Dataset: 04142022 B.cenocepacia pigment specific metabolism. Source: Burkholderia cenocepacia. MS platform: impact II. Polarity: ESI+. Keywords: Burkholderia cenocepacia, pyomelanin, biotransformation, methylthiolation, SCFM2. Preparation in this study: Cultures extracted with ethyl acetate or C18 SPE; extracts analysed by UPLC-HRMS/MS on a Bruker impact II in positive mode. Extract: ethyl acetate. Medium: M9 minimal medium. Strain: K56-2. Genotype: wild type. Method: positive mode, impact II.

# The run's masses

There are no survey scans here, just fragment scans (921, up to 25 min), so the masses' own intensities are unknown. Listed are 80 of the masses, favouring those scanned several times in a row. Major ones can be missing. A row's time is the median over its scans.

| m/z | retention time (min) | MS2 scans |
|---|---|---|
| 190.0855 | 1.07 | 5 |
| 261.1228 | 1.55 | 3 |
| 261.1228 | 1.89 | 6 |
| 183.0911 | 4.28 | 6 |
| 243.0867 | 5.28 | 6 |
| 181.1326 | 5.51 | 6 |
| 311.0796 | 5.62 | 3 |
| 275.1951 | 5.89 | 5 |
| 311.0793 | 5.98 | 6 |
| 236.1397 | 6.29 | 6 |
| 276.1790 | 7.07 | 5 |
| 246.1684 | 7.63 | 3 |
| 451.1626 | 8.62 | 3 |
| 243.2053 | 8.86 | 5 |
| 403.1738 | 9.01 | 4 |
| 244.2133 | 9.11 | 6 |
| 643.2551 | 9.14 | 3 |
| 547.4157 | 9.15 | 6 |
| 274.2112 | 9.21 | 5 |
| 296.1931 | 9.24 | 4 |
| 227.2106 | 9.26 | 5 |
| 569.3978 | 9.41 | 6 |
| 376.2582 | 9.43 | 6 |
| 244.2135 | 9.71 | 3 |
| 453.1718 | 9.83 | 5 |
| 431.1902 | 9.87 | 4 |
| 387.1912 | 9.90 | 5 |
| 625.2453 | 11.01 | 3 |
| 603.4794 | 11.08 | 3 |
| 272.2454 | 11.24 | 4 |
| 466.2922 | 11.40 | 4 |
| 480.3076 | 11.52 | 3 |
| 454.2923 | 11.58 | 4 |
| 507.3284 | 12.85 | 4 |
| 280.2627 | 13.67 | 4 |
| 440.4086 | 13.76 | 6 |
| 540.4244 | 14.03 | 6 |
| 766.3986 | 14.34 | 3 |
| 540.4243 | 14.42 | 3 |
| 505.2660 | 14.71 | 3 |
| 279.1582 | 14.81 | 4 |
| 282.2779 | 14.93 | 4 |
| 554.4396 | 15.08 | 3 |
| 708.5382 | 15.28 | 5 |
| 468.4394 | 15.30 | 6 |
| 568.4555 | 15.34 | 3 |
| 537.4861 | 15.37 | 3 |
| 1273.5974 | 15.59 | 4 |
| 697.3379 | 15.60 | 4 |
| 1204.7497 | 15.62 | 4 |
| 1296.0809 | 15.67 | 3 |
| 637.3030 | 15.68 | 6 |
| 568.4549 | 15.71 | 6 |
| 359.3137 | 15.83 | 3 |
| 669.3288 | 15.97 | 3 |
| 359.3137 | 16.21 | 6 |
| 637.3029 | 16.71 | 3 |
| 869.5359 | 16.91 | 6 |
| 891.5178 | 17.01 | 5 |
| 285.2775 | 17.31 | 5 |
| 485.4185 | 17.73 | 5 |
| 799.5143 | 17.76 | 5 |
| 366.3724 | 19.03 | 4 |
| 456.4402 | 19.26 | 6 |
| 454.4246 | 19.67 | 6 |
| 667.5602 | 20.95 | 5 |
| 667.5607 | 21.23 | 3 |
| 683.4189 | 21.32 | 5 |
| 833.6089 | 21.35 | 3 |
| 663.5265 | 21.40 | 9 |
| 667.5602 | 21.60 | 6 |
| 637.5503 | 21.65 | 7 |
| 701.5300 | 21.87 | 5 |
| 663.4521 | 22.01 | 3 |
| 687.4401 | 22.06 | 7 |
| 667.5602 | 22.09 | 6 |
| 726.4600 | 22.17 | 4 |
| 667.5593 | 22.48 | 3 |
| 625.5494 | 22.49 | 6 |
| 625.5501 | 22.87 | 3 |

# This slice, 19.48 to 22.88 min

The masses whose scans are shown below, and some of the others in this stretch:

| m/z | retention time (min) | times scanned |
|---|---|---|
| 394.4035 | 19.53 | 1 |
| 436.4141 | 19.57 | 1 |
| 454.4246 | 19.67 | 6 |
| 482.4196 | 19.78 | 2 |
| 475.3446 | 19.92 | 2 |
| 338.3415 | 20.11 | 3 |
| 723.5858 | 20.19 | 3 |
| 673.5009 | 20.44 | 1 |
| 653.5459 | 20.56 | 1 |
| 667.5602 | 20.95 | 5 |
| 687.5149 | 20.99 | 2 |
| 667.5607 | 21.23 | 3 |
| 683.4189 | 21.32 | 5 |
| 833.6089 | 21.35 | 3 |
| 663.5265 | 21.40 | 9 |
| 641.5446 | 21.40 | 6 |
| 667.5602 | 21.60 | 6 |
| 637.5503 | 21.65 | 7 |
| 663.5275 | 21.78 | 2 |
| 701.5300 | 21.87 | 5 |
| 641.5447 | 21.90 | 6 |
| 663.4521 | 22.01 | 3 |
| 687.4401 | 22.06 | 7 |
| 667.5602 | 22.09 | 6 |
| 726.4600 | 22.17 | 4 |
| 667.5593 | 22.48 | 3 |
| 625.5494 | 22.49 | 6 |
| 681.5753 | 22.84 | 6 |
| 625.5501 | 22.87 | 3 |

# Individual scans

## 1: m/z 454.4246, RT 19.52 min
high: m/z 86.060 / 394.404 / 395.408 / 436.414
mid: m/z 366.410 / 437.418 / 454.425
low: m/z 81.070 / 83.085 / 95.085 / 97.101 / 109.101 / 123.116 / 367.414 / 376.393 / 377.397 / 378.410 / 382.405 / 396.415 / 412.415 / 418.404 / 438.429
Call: Likely formula C28H55NO3 ([M+H]+, ion C28H56NO3+). Estimated probability 0.89.
Possible structures for C28H55NO3 [M+H]+ (probability): CCCCCCCCCCCCCCCCCCCCCCCC(=O)C(CO)NC(C)=O (in silico) 0.12; none of these 0.88

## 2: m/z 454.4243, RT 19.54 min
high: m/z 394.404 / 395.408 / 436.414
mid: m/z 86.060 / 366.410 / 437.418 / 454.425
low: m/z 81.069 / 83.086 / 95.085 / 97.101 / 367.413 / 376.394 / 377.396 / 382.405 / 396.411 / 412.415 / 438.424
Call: Likely formula C28H55NO3 ([M+H]+, ion C28H56NO3+). Estimated probability 0.89.
Possible structures for C28H55NO3 [M+H]+ (probability): CCCCCCCCCCCCCCCCCCCCCCCC(=O)C(CO)NC(C)=O (in silico) 0.12; none of these 0.88

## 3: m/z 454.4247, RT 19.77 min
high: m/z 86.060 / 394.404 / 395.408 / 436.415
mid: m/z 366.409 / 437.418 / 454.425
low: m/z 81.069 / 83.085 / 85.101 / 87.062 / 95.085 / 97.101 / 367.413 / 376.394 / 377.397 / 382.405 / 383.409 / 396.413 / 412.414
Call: Likely formula C28H55NO3 ([M+H]+, ion C28H56NO3+). Estimated probability 0.89.
Possible structures for C28H55NO3 [M+H]+ (probability): CCCCCCCCCCCCCCCCCCCCCCCC(=O)C(CO)NC(C)=O (in silico) 0.12; none of these 0.88

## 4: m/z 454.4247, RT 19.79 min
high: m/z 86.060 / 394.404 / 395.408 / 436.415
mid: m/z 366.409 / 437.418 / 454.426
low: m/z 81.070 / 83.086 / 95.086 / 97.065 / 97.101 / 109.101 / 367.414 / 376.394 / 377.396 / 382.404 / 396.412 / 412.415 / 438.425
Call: Likely formula C28H55NO3 ([M+H]+, ion C28H56NO3+). Estimated probability 0.89.
Possible structures for C28H55NO3 [M+H]+ (probability): CCCCCCCCCCCCCCCCCCCCCCCC(=O)C(CO)NC(C)=O (in silico) 0.12; none of these 0.88

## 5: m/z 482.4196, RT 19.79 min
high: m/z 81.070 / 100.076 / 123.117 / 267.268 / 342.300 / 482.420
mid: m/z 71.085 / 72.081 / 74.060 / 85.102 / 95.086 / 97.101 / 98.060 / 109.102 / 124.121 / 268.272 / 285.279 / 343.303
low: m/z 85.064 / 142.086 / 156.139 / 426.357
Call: Best ion formula, uncertain: C29H56NO4+. Estimated probability 0.89.

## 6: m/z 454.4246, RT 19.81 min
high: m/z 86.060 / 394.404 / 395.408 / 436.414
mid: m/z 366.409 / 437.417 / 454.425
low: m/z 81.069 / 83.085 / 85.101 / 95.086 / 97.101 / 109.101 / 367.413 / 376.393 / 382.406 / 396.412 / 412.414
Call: Likely formula C28H55NO3 ([M+H]+, ion C28H56NO3+). Estimated probability 0.89.
Possible structures for C28H55NO3 [M+H]+ (probability): CCCCCCCCCCCCCCCCCCCCCCCC(=O)C(CO)NC(C)=O (in silico) 0.12; none of these 0.88

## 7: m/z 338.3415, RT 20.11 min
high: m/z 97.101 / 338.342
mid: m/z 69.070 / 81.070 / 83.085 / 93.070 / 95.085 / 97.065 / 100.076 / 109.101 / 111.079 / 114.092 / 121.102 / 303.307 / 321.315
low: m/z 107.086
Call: Level 3: C22H43NO | [M+H]+ | FA 22:1 amide or isomer. Class: fatty acid amide.

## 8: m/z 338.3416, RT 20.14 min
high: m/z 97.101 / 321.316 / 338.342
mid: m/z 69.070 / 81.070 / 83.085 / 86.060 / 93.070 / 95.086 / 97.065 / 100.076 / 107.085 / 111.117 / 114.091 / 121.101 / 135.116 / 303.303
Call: C22H43NO, [M+H]+: FA 22:1 amide or an isomer (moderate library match).

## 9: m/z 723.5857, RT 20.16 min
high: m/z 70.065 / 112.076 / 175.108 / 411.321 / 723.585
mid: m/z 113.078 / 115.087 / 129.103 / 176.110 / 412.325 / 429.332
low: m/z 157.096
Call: Best ion formula, uncertain: C42H79N2O7+. Estimated probability 0.66.

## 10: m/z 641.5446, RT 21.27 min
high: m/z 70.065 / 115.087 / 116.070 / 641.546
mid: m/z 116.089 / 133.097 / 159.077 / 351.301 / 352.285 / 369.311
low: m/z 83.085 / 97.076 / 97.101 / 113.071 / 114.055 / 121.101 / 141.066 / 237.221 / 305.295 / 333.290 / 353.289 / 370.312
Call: Likely formula C37H72N2O6 ([M+H]+, ion C37H73N2O6+). Estimated probability 0.83. Likely class: Carboxylic acids and derivatives.

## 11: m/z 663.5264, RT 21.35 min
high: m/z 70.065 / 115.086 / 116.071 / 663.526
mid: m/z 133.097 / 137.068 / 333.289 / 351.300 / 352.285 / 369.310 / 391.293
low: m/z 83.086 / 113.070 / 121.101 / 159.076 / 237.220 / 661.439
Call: Best ion formula, uncertain: C37H72N2NaO6+. This ion alone may not settle the call. Estimated probability 0.74.

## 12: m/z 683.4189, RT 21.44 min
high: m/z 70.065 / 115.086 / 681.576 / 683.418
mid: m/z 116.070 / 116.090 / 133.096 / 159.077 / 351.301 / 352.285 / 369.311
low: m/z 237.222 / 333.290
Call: Fragments with one fitting formula: 133.096 C5H13N2O2+, 116.070 C5H10NO2+, 115.086 C5H11N2O+, 70.065 C4H8N+.

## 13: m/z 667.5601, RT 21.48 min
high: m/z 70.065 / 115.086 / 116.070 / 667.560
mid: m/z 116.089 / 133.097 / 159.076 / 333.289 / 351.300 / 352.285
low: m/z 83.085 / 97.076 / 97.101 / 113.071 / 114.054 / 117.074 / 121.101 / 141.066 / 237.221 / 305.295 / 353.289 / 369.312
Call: Likely formula C39H74N2O6 ([M+H]+, ion C39H75N2O6+). Estimated probability 0.88. Likely class: Carboxylic acids and derivatives.
Possible structures for C39H74N2O6 [M+H]+ (probability): CCCCCCC=CCCCCCCCC(O)CC(=O)OC(CCCCCCCCCCCCC)CC(=O)NC(CCCN)C(=O)O (in silico) 0.11; none of these 0.89

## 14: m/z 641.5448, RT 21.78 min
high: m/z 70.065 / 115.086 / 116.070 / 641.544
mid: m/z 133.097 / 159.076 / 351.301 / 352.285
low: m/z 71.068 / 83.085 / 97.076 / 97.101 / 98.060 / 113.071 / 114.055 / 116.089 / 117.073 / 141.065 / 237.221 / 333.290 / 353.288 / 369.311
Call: Likely formula C37H72N2O6 ([M+H]+, ion C37H73N2O6+). Estimated probability 0.93. Likely class: Carboxylic acids and derivatives.
Possible structures for C37H72N2O6 [M+H]+ (probability): CCCCCCCCCCCCCC(O)CC(=O)OC(CCCCCCCCCCCCC)CC(=O)NC(CCCN)C(=O)O (in silico) 0.12; CC(C)CCCCCCCCCCC(O)CC(=O)OC(CCCCCCCCCCC(C)C)CC(=O)NC(CCCN)C(=O)O (in silico) 0.05; none of these 0.83

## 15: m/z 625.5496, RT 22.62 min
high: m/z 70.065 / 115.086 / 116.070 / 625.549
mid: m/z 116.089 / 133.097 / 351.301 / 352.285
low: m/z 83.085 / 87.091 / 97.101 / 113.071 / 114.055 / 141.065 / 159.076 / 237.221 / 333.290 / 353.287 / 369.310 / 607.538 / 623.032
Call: [M+H]+ of C37H72N2O5; a weak lead is CCCCCCCCCCCCCCCC(=O)OC(CCCCCCCCCCCCC)CC(=O)NC(CCCN)C(=O)O or something close to it. Estimated probability 0.52. Likely class: Carboxylic acids and derivatives.
Possible structures for C37H72N2O5 [M+H]+ (probability): CCCCCCCCCCCCCCCC(=O)OC(CCCCCCCCCCCCC)CC(=O)NC(CCCN)C(=O)O 0.42; CCCCCCCCCCCCCCCC(=O)OC(CCCCCCCC)CCCCCCC(=O)NC(CCCN)C(=O)O 0.04; none of these 0.54

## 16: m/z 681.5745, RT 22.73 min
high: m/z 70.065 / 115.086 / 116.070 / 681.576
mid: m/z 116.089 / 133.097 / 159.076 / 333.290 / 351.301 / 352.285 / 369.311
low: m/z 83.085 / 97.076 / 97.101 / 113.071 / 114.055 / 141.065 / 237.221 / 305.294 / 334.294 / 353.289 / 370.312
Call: [M+H]+ of C40H76N2O6; a weak lead is CCCCCCCCCCCCCC(CC(=O)NC(CCCN)C(=O)O)OC(=O)CC(O)CCCCCCCC1CC1CCCCCC or something close to it. Estimated probability 0.53. Likely class: Carboxylic acids and derivatives.

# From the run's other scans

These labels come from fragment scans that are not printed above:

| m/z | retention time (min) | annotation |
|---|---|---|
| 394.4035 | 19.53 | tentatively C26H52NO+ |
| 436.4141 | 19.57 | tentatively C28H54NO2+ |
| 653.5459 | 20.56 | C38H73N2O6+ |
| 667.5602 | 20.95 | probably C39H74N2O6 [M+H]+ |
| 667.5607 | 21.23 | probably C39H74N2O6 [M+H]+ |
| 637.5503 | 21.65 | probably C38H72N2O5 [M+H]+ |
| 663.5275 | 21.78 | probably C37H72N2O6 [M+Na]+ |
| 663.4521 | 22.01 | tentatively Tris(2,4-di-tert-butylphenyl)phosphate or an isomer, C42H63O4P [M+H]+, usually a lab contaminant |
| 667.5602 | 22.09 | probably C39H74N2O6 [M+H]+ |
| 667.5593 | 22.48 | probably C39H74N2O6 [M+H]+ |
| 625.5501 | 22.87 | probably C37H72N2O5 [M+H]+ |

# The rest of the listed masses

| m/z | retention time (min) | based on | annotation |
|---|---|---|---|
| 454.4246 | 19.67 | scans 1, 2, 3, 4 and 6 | probably C28H55NO3 [M+H]+ |
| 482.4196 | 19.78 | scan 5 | tentatively C29H56NO4+ |
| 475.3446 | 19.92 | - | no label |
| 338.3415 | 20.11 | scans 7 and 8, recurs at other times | tentatively FA 22:1 amide or an isomer, C22H43NO [M+H]+, usually a lab contaminant (perhaps background, or a peak's tail) |
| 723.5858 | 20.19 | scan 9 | tentatively C42H79N2O7+ |
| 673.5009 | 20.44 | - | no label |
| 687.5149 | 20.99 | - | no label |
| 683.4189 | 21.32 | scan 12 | no label |
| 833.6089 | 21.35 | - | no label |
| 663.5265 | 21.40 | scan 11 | tentatively C37H72N2NaO6+ |
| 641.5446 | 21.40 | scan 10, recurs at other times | probably C37H72N2O6 [M+H]+ (perhaps background, or a peak's tail) |
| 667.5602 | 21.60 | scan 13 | probably C39H74N2O6 [M+H]+ |
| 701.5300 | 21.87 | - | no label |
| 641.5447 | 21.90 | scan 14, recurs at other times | probably C37H72N2O6 [M+H]+ (perhaps background, or a peak's tail) |
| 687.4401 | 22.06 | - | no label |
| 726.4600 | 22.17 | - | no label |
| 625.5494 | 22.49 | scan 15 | tentatively CCCCCCCCCCCCCCCC(=O)OC(CCCCCCCCCCCCC)CC(=O)NC(CCCN)C(=O)O or an isomer, C37H72N2O5 [M+H]+ |
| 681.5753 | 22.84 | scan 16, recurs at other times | tentatively CCCCCCCCCCCCCC(CC(=O)NC(CCCN)C(=O)O)OC(=O)CC(O)CCCCCCCC1CC1CCCCCC or an isomer, C40H76N2O6 [M+H]+ (perhaps background, or a peak's tail) |